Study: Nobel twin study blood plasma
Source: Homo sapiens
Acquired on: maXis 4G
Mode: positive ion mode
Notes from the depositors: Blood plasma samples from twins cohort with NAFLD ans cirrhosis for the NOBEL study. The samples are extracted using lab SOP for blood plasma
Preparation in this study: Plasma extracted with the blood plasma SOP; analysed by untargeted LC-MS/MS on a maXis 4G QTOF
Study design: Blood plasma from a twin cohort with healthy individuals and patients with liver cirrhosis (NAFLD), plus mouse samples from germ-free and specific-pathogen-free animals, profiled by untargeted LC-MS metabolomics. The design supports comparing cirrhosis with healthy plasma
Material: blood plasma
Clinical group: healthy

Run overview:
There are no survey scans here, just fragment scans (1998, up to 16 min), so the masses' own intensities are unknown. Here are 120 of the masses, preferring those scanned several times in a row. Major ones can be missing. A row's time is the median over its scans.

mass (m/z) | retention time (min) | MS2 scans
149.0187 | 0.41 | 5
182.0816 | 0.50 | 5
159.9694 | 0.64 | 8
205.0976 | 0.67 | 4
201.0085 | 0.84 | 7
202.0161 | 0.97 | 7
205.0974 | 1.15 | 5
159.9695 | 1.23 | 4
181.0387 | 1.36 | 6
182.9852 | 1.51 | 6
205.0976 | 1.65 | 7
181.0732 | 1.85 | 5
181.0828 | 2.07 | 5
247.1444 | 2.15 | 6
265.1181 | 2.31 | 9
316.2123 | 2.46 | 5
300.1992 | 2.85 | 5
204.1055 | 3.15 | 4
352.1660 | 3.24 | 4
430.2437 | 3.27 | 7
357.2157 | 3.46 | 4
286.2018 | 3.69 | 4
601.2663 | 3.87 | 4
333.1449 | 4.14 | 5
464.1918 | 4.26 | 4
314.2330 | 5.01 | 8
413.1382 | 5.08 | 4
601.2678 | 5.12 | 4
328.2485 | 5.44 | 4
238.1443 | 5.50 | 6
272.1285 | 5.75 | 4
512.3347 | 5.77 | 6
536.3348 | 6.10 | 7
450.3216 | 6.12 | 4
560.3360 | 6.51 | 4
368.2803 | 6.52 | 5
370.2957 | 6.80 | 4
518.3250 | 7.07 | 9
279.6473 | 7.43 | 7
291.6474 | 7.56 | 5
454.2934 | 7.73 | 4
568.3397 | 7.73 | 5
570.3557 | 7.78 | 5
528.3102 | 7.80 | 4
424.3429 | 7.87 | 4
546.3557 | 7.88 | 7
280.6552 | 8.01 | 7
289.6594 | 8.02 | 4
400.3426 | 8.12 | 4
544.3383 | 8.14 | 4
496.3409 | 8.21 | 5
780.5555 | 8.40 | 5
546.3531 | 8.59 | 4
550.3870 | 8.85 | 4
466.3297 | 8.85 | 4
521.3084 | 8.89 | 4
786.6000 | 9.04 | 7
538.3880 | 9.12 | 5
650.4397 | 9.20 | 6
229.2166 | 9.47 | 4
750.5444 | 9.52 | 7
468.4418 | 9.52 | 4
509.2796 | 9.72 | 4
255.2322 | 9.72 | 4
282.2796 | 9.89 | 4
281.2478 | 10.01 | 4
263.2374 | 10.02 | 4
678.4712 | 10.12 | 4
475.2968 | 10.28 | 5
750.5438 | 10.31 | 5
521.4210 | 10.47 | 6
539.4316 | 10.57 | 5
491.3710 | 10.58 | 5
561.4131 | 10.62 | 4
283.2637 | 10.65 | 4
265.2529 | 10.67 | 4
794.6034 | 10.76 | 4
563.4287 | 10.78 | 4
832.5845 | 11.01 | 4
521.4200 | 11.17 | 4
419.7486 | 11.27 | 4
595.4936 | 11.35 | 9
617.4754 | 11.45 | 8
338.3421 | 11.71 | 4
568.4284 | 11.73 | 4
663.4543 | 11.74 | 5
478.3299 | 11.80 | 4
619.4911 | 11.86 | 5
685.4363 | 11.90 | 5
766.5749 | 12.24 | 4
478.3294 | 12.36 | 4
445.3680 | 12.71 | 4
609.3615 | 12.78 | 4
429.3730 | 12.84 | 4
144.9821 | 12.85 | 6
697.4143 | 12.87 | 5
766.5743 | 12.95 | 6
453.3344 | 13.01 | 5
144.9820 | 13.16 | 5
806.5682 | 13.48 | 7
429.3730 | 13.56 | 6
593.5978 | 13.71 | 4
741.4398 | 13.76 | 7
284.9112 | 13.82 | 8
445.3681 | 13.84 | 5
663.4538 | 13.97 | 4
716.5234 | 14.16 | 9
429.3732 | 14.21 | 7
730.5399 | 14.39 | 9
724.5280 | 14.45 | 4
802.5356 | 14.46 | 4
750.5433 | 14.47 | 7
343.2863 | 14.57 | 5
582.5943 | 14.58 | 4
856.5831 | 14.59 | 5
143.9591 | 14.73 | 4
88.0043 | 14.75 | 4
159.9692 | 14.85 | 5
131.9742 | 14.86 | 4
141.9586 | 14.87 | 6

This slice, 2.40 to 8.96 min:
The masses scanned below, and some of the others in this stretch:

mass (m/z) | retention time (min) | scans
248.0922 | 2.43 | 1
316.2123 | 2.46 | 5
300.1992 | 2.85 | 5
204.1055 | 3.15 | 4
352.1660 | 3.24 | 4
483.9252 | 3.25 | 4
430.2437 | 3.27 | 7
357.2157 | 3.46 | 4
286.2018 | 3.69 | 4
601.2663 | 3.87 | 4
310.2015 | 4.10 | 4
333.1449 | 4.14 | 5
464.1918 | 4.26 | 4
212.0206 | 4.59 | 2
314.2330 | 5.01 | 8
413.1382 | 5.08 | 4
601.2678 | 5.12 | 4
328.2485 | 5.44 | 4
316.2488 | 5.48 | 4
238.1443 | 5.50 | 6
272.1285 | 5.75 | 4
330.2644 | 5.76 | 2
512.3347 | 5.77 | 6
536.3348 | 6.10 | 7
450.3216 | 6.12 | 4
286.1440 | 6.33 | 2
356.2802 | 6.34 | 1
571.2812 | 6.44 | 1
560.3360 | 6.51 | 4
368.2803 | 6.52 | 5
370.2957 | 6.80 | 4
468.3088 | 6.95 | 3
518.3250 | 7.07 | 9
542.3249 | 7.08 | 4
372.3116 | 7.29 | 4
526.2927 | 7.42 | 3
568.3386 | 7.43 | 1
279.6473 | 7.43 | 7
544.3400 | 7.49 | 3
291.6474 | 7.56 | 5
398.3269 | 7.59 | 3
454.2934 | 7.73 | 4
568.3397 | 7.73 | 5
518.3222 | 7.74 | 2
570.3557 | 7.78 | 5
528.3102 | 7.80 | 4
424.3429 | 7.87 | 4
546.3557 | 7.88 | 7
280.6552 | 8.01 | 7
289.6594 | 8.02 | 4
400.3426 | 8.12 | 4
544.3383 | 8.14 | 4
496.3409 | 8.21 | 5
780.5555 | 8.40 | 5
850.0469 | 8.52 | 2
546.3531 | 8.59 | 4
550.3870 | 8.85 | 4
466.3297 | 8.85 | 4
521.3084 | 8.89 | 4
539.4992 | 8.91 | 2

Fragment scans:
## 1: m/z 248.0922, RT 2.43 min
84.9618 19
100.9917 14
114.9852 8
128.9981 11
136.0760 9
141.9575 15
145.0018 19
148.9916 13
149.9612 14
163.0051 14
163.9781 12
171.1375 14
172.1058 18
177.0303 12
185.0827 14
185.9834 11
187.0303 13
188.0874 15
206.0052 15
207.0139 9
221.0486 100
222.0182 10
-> Tentative composition C13H14NO4+. A better scan would help confirm this. Some main peaks are unassigned, so the spectrum may be mixed.

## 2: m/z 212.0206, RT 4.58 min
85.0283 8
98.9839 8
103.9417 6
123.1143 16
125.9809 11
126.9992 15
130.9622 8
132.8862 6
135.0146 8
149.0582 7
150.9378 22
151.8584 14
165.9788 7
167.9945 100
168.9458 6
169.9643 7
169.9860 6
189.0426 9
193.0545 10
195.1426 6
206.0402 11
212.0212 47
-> Ion C9H10NOS2+, likely [M+H]+ of C9H9NOS2; structure open. A better scan would help confirm this.
Chance of each structure for C9H9NOS2 [M+H]+:
2-(1,3-benzothiazol-2-ylsulfanyl)ethanol, OCCSc1nc2ccccc2s1, p=0.32
2-(methoxymethylsulfanyl)-1,3-benzothiazole, COCSc1nc2ccccc2s1, p=0.03
1-(1,3-benzothiazol-2-ylsulfanyl)ethanol, CC(O)Sc1nc2ccccc2s1, p=0.03
not listed, p=0.62

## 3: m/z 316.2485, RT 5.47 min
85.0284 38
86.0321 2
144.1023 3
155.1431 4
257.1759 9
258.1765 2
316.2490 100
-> Fragments: 155.1431 C10H19O+, 144.1023 C7H14NO2+, 85.0284 C4H5O2+. CAR 10:0, C17H33NO4, [M+H]+; acylcarnitine by its class-specific fragments.

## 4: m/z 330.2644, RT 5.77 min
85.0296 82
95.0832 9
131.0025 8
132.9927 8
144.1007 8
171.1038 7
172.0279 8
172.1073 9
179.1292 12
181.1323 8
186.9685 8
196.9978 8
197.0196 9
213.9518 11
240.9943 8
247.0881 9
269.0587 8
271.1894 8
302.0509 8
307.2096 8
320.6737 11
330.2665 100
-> Fragments are those of a acylcarnitine. Mass fits CAR 11:0, C18H35NO4, as [M+H]+. Branching and the place of the chain on the backbone are not determined.

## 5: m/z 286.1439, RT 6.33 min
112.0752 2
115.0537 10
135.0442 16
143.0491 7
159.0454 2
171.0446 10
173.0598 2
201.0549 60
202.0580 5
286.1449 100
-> Fragments: 201.0549 C12H9O3+, 135.0442 C8H7O2+. [M+H]+, C17H19NO3, O=C(C=CC=Cc1ccc2c(c1)OCO2)N1CCCCC1, Piperine [level 2] A positional isomer or stereoisomer could give the same spectrum.

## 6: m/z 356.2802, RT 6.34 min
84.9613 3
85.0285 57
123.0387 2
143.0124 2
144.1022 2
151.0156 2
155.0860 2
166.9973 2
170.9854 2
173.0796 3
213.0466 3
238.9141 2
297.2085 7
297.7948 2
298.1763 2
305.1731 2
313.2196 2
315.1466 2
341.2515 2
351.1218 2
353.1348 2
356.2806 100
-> Composition C20H38NO4+; not identified further.

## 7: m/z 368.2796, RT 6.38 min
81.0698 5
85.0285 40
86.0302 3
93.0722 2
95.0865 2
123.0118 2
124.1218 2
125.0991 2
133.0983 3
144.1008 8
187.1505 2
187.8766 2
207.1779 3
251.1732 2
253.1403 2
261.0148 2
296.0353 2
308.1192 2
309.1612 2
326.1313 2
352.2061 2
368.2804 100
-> Fragments: 95.0865 C7H11+, 85.0285 C4H5O2+, 81.0698 C6H9+. [M+H]+ of CAR 14:2, C21H37NO4 (rule-based lipid annotation). Double-bond position and branching are not determined.

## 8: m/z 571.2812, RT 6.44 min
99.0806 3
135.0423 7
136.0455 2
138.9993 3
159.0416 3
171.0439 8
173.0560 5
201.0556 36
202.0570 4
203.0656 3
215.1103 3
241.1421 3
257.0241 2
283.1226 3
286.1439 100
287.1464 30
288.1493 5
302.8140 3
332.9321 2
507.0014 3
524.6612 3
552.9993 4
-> Assigned ions: 286.1439 C17H20NO3+, 201.0556 C12H9O3+, 173.0560 C6H9N2O4+, 171.0439 C11H7O2+. Composition C34H39N2O6+; not identified further.

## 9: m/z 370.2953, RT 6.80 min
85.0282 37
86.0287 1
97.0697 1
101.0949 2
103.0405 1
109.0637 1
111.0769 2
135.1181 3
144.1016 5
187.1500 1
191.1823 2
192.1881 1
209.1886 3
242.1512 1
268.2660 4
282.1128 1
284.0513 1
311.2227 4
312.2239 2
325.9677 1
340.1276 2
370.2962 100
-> Peaks explained: 311.2227 C18H31O4+, 144.1016 C7H14NO2+, 85.0282 C4H5O2+. Fragments are those of a acylcarnitine. Mass fits CAR 14:1, C21H39NO4, as [M+H]+.

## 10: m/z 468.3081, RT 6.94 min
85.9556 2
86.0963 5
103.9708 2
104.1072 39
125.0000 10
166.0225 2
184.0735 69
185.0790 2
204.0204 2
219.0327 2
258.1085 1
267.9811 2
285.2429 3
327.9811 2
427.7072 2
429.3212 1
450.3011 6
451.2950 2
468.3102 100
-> Assigned ions: 184.0735 C5H15NO4P+, 125.0000 C2H6O4P+, 104.1072 C5H14NO+, 86.0963 C5H12N+. Fragments are those of a lysophosphatidylcholine. Mass fits LPC 14:0, C22H46NO7P, as [M+H]+.

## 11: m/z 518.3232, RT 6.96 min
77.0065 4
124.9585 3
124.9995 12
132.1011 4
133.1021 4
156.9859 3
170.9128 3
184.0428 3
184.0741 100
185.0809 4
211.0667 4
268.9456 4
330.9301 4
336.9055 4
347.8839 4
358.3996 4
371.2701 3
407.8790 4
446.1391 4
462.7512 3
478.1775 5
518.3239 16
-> Assigned ions: 185.0809 C9H13O4+, 184.0741 C5H15NO4P+, 124.9995 C2H6O4P+. Level 3: LPC 18:3 | C26H48NO7P | [M+H]+.

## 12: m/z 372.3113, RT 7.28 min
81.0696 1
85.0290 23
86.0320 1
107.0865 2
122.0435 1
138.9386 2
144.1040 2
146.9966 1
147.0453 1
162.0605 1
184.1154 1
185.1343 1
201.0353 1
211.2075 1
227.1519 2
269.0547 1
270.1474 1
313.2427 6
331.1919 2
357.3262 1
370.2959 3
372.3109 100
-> Assigned product ions: 107.0865 C8H11+, 85.0290 C4H5O2+. Composition C21H42NO4+; not identified further. Class: Fatty Acyls.

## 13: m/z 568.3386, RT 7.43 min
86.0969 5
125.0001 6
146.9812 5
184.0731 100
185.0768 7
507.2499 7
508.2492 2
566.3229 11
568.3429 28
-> Assigned product ions: 184.0731 C5H15NO4P+, 125.0001 C2H6O4P+. Composition C30H51NO7P+; not identified further.

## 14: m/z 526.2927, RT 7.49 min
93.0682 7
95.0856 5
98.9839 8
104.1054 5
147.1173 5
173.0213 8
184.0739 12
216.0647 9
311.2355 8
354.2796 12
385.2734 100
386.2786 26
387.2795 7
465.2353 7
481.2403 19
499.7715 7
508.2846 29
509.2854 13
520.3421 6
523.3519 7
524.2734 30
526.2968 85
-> Fragment formulas: 385.2734 C25H37O3+, 354.2796 C24H36NO+, 311.2355 C15H36O4P+, 184.0739 C5H15NO4P+, 173.0213 C3H10O6P+, 98.9839 H4O4P+. Level 4: C27H45NO7P+.

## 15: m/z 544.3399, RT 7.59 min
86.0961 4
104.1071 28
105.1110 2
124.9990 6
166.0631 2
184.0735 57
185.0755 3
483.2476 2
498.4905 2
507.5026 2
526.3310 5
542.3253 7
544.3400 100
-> Assigned ions: 184.0735 C5H15NO4P+, 104.1071 C5H14NO+. lysophosphatidylcholine; LPC 20:4; C28H50NO7P; [M+H]+. The chain is known only by its carbons and double bonds.

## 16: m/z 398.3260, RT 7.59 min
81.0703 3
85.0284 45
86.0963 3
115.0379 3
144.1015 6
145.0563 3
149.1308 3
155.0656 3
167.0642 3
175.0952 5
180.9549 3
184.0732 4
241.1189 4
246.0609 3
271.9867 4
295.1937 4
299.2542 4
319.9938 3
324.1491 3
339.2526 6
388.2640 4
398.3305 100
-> Peaks explained: 339.2526 C20H35O4+, 85.0284 C4H5O2+. [M+H]+ of CAR 16:1, C23H43NO4 (rule-based lipid annotation).

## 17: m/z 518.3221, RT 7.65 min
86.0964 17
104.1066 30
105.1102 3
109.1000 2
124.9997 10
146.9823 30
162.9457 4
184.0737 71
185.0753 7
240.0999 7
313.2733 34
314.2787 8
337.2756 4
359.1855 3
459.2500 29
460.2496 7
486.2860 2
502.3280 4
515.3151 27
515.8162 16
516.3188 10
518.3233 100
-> Fragments: 459.2500 C21H41NaO7P+, 313.2733 C19H37O3+, 146.9823 C2H5NaO4P+, 104.1066 C5H14NO+, 86.0964 C5H12N+. Composition C24H50NNaO7P+; not identified further. Class: Glycerophospholipids.

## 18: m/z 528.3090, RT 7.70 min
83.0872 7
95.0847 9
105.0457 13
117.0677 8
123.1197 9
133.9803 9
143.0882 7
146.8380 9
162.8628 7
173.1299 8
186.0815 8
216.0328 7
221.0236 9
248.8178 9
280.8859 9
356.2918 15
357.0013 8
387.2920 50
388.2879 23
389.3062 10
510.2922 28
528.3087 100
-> Assigned ions: 389.3062 C25H41O3+, 95.0847 C7H11+. lysophosphatidylethanolamine; LPE 22:5; C27H46NO7P; [M+H]+.

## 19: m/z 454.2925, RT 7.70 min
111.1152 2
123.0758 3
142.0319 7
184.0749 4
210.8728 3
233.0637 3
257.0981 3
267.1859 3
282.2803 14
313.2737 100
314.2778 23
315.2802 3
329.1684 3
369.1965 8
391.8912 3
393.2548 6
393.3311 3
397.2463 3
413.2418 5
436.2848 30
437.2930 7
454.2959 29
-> Assigned product ions: 313.2737 C19H37O3+, 282.2803 C18H36NO+. Fragments are those of a lysophosphatidylethanolamine. Mass fits LPE 16:0, C21H44NO7P, as [M+H]+.

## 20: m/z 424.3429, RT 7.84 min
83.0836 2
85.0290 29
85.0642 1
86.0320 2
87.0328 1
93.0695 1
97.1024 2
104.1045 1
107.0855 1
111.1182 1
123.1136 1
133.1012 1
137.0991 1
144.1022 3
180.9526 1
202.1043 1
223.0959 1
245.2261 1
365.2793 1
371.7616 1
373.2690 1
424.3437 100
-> Assigned product ions: 144.1022 C7H14NO2+, 93.0695 C7H9+, 85.0290 C4H5O2+. Composition C25H46NO4+; not identified further.

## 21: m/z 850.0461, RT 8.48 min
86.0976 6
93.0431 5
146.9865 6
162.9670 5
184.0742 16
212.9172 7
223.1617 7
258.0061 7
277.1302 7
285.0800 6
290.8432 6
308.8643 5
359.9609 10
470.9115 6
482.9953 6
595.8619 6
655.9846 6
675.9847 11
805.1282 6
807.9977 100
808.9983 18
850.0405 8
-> Precursor loses C3H6 to 807.9977. Peaks explained: 807.9977 C33H19KN7O10S3+, 146.9865 C3H3N2O3S+. Tentative composition C36H25KN7O10S3+.

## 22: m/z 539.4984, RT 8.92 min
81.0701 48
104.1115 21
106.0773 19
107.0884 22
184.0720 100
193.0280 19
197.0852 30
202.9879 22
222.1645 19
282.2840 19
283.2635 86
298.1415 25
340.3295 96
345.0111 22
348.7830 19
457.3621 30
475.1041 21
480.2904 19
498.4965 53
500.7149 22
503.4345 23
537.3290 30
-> Fragments with one fitting formula: 81.0701 C6H9+.

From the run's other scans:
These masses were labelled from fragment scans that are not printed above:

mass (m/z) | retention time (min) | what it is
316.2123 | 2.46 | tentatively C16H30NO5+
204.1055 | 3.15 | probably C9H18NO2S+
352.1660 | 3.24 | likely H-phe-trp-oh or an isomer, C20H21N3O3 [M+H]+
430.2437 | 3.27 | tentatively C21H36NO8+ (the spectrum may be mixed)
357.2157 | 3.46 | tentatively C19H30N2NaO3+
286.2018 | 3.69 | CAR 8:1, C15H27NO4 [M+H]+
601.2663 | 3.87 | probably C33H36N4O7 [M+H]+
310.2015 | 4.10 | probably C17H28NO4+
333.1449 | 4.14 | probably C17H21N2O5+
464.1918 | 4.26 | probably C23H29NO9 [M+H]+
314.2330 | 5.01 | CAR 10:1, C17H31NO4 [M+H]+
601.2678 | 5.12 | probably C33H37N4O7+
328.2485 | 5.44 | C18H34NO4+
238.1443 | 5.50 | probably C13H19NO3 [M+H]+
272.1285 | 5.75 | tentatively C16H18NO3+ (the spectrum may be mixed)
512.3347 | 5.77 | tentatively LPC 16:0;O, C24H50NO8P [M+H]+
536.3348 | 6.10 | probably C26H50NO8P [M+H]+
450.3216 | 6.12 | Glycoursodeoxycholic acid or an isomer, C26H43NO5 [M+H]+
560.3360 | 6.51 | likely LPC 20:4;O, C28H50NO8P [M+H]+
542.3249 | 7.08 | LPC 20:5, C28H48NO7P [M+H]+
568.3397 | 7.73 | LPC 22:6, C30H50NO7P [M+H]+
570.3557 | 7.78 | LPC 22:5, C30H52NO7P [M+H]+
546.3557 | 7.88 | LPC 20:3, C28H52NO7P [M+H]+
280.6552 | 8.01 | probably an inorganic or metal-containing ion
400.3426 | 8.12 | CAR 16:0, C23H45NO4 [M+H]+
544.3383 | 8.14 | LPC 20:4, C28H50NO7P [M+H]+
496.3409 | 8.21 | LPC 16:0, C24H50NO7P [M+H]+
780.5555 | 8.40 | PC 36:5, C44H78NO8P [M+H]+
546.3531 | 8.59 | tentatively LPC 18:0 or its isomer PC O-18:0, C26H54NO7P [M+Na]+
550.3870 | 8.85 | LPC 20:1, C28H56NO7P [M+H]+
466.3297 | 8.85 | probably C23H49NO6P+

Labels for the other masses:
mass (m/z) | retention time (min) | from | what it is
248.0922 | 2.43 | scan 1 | tentatively C13H14NO4+ (the spectrum may be mixed)
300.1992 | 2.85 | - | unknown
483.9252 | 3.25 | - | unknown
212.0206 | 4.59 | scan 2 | probably C9H9NOS2 [M+H]+
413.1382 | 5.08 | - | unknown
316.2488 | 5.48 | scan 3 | CAR 10:0, C17H33NO4 [M+H]+
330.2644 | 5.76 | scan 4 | CAR 11:0, C18H35NO4 [M+H]+
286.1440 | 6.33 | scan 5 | putatively Piperine, C17H19NO3 [M+H]+
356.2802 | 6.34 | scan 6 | C20H38NO4+
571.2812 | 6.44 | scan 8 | C34H39N2O6+
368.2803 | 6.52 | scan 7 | CAR 14:2, C21H37NO4 [M+H]+
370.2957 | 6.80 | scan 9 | CAR 14:1, C21H39NO4 [M+H]+
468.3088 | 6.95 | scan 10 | LPC 14:0, C22H46NO7P [M+H]+
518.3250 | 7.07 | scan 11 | LPC 18:3, C26H48NO7P [M+H]+
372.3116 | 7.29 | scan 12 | C21H42NO4+
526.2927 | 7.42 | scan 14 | C27H45NO7P+
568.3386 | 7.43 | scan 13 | C30H51NO7P+
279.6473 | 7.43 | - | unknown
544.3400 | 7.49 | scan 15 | LPC 20:4, C28H50NO7P [M+H]+
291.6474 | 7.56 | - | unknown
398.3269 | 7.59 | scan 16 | CAR 16:1, C23H43NO4 [M+H]+
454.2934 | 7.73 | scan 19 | LPE 16:0, C21H44NO7P [M+H]+
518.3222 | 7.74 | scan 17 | C24H50NNaO7P+
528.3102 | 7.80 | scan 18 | LPE 22:5, C27H46NO7P [M+H]+
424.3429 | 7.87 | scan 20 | C25H46NO4+
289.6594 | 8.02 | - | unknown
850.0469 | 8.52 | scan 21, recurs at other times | tentatively C36H25KN7O10S3+ (perhaps background, or a peak's tail)
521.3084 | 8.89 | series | probably a PEG-type polymer or detergent, in a series 44.026 Da apart in neutral mass
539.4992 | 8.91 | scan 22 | unknown